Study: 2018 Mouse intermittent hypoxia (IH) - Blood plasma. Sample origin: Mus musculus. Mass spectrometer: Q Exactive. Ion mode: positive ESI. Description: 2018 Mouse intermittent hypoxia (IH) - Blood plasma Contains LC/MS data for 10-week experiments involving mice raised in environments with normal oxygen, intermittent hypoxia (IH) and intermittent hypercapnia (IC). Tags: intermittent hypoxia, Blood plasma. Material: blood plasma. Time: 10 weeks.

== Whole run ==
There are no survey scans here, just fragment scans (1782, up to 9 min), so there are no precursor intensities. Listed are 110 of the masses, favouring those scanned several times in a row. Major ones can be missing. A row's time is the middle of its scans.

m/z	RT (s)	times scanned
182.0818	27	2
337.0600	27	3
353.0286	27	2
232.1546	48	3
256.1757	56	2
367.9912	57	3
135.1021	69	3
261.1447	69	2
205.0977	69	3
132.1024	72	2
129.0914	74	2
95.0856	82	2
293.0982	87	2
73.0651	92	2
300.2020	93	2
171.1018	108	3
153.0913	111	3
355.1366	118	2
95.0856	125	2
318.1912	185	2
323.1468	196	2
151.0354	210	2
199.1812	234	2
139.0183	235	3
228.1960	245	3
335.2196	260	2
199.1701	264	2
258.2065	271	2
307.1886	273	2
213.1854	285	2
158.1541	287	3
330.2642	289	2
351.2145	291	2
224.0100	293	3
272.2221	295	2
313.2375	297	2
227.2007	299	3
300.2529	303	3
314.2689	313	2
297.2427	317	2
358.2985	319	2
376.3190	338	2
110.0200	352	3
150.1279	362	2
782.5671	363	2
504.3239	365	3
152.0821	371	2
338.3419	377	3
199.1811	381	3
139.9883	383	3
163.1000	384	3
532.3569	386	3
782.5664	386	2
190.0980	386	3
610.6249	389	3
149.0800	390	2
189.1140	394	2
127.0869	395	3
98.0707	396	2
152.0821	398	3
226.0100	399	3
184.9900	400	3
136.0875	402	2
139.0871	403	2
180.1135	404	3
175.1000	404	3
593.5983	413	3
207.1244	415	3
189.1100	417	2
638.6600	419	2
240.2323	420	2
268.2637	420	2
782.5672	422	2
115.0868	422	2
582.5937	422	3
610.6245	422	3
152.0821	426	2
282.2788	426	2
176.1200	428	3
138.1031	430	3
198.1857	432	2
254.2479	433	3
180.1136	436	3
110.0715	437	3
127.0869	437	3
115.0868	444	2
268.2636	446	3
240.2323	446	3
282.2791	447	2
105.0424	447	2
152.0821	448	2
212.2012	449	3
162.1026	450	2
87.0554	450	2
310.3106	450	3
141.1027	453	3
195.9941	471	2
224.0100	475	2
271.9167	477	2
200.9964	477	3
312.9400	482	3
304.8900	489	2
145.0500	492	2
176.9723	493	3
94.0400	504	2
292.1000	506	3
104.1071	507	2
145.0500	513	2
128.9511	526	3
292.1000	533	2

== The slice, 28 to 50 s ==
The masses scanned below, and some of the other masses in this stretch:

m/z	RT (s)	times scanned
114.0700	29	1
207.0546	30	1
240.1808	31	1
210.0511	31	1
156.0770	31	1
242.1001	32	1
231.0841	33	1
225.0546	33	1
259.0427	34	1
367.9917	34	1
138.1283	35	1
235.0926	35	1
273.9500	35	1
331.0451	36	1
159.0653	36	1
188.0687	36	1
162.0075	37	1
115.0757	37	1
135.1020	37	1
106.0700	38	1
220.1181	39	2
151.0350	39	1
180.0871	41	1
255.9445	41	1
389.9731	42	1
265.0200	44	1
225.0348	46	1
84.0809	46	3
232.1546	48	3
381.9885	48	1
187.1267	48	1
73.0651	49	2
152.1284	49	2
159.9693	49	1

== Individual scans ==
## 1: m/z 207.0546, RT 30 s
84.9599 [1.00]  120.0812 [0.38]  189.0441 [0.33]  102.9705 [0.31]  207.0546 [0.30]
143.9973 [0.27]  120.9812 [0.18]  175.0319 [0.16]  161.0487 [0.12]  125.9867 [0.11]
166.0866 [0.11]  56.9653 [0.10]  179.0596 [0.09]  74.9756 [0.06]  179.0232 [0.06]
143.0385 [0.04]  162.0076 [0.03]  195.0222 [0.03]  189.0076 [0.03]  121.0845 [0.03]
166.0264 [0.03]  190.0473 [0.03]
Probably not a sample metabolite as such: calcium adduct ion, CaC6H15O5+.

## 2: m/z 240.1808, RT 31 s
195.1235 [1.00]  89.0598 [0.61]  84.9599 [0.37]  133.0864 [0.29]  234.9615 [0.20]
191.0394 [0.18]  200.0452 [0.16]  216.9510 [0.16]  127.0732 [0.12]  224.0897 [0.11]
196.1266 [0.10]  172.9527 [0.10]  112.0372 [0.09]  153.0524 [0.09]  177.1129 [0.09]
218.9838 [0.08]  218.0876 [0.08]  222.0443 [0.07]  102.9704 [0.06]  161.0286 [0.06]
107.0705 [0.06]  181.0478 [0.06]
Ion C10H26NO5+, likely [M+NH4]+ of C10H22O5; structure open. Some main peaks are unassigned, so the spectrum may be mixed.

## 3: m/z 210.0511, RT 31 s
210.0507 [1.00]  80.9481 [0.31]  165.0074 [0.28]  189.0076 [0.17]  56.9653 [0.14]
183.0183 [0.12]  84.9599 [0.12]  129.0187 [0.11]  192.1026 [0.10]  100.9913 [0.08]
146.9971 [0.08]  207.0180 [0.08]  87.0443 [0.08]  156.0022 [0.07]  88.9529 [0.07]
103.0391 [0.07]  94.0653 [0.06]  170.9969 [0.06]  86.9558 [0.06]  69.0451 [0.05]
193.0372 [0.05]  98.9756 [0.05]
Small ions: 129.0187 C5H5O4+, 103.0391 C4H7O3+, 87.0443 C4H7O2+, 69.0451 C3H5N2+.

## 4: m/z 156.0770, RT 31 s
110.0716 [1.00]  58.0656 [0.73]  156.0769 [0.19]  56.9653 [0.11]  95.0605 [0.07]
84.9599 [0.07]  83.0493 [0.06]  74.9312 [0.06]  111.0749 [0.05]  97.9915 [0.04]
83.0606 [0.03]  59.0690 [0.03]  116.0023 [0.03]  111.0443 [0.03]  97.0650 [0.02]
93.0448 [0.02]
[M+H]+ of C6H9N3O2, probably histidine, NC(Cc1c[nH]cn1)C(=O)O.
Assigned peaks: 156.0769 precursor; 110.0716 C5H8N3+ histidine immonium; 95.0605 C5H7N2+ (loss of CH3NO2); 83.0493 C5H7O+ (loss of CH3N3O); 58.0656 C3H8N+ (loss of C3H2N2O2)
Chance of each structure for C6H9N3O2 [M+H]+: histidine, NC(Cc1c[nH]cn1)C(=O)O (86%); none of these (14%)

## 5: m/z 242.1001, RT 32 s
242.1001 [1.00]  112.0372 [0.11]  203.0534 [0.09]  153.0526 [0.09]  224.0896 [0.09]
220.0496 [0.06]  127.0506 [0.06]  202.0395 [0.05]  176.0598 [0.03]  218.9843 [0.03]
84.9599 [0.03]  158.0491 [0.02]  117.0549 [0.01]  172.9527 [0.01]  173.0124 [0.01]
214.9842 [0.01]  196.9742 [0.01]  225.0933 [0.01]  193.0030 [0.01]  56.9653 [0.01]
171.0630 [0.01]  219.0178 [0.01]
[M+Na]+ of C9H17NO5, probably pantothenic acid, CC(C)(CO)C(O)C(=O)NCCC(=O)O.

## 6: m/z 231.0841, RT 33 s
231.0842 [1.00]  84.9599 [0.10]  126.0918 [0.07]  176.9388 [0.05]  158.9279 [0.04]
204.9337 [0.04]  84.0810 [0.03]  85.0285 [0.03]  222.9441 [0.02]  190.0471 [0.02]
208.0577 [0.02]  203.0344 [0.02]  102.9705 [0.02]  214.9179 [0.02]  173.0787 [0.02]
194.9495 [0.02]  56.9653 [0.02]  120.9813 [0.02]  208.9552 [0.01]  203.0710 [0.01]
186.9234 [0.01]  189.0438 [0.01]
Small ions: 126.0918 C7H12NO+, 84.0810 C5H10N+.

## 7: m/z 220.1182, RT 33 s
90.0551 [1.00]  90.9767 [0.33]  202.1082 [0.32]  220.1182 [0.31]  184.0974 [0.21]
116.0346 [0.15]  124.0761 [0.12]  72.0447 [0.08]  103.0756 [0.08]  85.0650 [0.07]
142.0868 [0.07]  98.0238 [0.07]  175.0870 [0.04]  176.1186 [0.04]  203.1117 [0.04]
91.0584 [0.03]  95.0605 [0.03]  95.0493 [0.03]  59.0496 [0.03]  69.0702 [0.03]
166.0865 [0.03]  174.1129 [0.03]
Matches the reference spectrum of pantothenic acid. Formula C9H17NO5, ion [M+H]+, structure CC(C)(CO)C(O)C(=O)NCCC(=O)O.
Assigned peaks: 220.1182 precursor; 202.1082 C9H16NO4+ (loss of H2O); 184.0974 C9H14NO3+ (loss of 2 H2O); 174.1129 C8H16NO3+ (loss of CH2O2); 166.0865 C9H12NO2+ (loss of 3 H2O); 142.0868 C7H12NO2+ (loss of C2H6O3); 124.0761 C7H10NO+; 116.0346 C4H6NO3+ (piece *C(=O)NCCC(=O)O); 103.0756 C5H11O2+ (piece *C(O)C(C)(C)CO); 98.0238 C4H4NO2+; 95.0493 C6H7O+; 90.0551 C3H8NO2+; 85.0650 C5H9O+; 72.0447 C3H6NO+; 69.0702 C5H9+; 59.0496 C3H7O+

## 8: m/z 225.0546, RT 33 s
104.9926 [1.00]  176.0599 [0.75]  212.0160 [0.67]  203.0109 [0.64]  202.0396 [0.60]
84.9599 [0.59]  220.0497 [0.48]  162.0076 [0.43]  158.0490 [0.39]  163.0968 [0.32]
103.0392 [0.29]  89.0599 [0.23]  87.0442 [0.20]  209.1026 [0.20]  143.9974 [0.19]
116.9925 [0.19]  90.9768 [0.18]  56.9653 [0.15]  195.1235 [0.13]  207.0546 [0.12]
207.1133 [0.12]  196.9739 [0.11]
Small ions: 103.0392 C4H7O3+, 89.0599 C4H9O2+, 87.0442 C4H7O2+.

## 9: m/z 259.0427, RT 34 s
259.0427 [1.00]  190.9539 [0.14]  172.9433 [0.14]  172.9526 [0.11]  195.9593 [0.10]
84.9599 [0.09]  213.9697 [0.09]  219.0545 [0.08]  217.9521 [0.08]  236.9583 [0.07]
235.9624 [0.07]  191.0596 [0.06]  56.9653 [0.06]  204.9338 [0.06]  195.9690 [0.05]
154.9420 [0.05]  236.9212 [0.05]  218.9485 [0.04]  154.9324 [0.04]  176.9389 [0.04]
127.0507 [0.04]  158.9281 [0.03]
Likely inorganic or metal-containing ion.

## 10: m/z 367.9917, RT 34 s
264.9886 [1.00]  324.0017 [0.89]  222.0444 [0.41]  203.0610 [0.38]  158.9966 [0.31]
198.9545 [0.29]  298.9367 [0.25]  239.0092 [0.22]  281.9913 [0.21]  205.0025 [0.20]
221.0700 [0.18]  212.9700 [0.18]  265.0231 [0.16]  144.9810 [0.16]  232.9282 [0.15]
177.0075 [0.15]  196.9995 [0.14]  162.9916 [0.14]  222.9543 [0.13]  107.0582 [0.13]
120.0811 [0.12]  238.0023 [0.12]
Probably not a sample metabolite as such: iron adduct ion, FeC9H14NO11+. This scan alone may not settle the call.

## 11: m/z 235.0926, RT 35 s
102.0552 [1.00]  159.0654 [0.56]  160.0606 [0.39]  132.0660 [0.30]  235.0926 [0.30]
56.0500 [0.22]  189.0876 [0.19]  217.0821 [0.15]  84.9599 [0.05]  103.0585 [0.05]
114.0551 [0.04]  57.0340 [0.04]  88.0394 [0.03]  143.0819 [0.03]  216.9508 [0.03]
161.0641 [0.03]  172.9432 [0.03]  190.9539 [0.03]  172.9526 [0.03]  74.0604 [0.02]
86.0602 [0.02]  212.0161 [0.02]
Tentatively Ethylenediaminetriacetic acid, O=C(O)CNCCN(CC(=O)O)CC(=O)O (C8H14N2O6, [M+H]+).
Assigned peaks: 235.0926 precursor; 217.0821 C8H13N2O5+ (loss of H2O); 189.0876 C7H13N2O4+ (loss of CH2O2); 160.0606 C6H10NO4+ (loss of C2H5NO2); 159.0654 C7H11O4+ (loss of CH4N2O2); 132.0660 C5H10NO3+; 114.0551 C5H8NO2+; 102.0552 C4H8NO2+; 57.0340 C3H5O+; 56.0500 C3H6N+
Chance of each structure for C8H14N2O6 [M+H]+: Ethylenediaminetriacetic acid, O=C(O)CNCCN(CC(=O)O)CC(=O)O (69%); none of these (31%)

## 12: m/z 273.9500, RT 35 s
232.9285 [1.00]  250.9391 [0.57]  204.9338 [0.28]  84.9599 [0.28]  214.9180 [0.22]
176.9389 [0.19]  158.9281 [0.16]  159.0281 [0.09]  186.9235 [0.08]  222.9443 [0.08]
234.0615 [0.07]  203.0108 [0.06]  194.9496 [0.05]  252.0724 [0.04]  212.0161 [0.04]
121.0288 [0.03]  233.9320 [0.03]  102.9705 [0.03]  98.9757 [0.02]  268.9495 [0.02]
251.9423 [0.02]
Likely inorganic or metal-containing ion.

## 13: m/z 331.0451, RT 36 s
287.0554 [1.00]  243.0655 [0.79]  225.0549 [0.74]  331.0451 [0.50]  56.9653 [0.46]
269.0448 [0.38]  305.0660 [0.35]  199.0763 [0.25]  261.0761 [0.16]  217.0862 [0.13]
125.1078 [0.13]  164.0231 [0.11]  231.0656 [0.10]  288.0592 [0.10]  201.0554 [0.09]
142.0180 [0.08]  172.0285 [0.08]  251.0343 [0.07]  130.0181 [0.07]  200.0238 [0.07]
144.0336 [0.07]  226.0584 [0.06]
Neutral losses: CO2 to 287.0554. Small ions: 125.1078 C7H13N2+.

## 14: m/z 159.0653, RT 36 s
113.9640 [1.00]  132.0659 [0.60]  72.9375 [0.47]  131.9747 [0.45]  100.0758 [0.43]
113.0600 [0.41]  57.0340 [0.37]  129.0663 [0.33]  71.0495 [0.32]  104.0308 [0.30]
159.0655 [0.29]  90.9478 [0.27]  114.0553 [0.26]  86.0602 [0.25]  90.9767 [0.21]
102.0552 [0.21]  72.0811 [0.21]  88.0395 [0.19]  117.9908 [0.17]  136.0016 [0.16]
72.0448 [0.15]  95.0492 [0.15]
Best ion formula, uncertain: C7H11O4+. Some main peaks are unassigned, so the spectrum may be mixed.

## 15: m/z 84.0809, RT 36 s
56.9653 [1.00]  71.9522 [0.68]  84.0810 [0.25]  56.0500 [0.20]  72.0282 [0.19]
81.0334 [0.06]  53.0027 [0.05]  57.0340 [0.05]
The ion is C5H10N+. Some main peaks are unassigned, so the spectrum may be mixed.

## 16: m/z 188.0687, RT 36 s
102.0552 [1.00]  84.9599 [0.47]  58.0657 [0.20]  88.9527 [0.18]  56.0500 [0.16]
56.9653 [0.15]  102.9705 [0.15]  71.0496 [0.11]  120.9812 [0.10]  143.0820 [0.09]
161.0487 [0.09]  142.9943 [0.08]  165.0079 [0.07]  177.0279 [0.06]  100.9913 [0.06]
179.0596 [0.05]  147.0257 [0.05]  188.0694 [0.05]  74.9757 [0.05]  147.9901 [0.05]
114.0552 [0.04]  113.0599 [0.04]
Tentatively Phenylalanine, NC(Cc1ccccc1)C(=O)O (C9H11NO2, [M+Na]+). This ion alone may not settle the call.
Assigned peaks: 188.0694 precursor; 114.0552 C5H8NO2+ (loss of C4H3Na); 113.0599 C6H9O2+ (loss of C3H2NNa); 102.0552 C4H8NO2+ (loss of C5H3Na); 71.0496 C4H7O+; 58.0657 C3H8N+; 56.0500 C3H6N+

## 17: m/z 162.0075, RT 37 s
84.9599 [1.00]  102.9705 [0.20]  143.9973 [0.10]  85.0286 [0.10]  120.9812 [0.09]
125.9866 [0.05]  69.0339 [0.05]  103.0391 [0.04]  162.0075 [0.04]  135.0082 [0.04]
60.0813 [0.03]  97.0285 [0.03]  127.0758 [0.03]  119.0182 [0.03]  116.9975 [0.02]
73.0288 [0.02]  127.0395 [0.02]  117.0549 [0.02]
Probably not a sample metabolite as such: calcium adduct ion, CaC3H8NO4+.

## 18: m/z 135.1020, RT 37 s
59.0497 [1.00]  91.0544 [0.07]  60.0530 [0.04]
Ion C6H15O3+, likely [M+H]+ of C6H14O3; structure open. Class: Organooxygen compounds.
Assigned peaks: 59.0497 C3H7O+ (loss of C3H8O2)
Chance of each structure for C6H14O3 [M+H]+: Diglyme, COCCOCCOC (44%); poly(propylene glycol) macromolecule, CC(O)COC(C)CO (4%); none of these (52%)

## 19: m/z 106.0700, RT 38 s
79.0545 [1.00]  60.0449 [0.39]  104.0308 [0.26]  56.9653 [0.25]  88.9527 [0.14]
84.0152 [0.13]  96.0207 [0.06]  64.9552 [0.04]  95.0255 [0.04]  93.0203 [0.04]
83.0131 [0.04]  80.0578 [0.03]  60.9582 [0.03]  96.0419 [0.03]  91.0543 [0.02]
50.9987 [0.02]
Unknown.

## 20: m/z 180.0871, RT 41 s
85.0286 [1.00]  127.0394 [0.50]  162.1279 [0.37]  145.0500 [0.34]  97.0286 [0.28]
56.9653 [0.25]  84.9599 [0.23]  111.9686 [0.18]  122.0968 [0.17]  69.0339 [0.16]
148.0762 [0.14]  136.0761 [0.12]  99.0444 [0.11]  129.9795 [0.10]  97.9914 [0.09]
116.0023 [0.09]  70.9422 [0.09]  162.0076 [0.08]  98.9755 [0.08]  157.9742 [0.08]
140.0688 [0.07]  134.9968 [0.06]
The ion is C6H14NO5+.
Assigned peaks: 145.0500 C6H9O4+ (loss of H2O + NH3); 127.0394 C6H7O3+ (loss of 2 H2O + NH3); 99.0444 C5H7O2+; 97.0286 C5H5O2+; 85.0286 C4H5O2+; 69.0339 C4H5O+

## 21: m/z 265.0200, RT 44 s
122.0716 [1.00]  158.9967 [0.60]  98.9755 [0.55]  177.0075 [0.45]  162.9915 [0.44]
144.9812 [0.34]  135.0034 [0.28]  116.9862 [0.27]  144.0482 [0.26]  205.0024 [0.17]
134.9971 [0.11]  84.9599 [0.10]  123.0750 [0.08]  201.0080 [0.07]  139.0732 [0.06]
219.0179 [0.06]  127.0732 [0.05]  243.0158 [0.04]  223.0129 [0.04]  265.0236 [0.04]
Probably not a sample metabolite as such: calcium adduct ion, CaC5H14O8Na+.

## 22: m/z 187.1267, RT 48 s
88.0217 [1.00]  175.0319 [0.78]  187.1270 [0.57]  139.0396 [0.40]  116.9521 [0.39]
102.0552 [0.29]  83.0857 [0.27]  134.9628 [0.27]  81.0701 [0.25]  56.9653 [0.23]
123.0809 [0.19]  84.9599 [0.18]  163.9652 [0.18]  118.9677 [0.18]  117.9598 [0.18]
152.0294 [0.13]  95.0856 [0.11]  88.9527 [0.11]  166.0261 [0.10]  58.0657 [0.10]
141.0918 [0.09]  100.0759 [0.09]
Best ion formula, uncertain: C9H19N2S+. The call may need more than this one scan. Some main peaks are unassigned, so the spectrum may be mixed.

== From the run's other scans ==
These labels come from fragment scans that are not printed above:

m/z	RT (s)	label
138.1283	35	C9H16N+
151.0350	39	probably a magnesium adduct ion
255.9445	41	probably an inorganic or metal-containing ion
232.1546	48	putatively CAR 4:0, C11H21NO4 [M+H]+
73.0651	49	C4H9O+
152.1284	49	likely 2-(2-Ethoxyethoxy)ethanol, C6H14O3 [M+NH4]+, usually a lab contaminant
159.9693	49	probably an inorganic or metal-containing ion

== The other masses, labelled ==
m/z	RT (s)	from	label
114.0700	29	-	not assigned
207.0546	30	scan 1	probably a calcium adduct ion
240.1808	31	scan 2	probably C10H22O5 [M+NH4]+ (the spectrum may be mixed)
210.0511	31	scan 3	not assigned
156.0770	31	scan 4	likely histidine, C6H9N3O2 [M+H]+
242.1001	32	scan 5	likely pantothenic acid, C9H17NO5 [M+Na]+
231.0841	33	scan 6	not assigned
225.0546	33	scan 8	not assigned
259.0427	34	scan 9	probably an inorganic or metal-containing ion
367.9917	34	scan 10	probably an iron adduct ion
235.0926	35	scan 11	tentatively Ethylenediaminetriacetic acid, C8H14N2O6 [M+H]+
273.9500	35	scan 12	probably an inorganic or metal-containing ion
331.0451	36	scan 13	not assigned
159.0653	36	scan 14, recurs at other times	tentatively C7H11O4+ (the spectrum may be mixed) (perhaps background, or a peak's tail)
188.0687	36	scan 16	tentatively Phenylalanine, C9H11NO2 [M+Na]+
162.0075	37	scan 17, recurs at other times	probably a calcium adduct ion (perhaps background, or a peak's tail)
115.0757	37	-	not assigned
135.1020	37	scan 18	probably C6H14O3 [M+H]+
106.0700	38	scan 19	not assigned
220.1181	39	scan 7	putatively pantothenic acid, C9H17NO5 [M+H]+
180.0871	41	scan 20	C6H14NO5+
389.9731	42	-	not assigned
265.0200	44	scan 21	probably a calcium adduct ion
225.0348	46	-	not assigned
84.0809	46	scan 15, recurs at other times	probably C5H10N+ (the spectrum may be mixed) (perhaps background, or a peak's tail)
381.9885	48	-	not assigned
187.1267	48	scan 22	tentatively C9H19N2S+ (the spectrum may be mixed)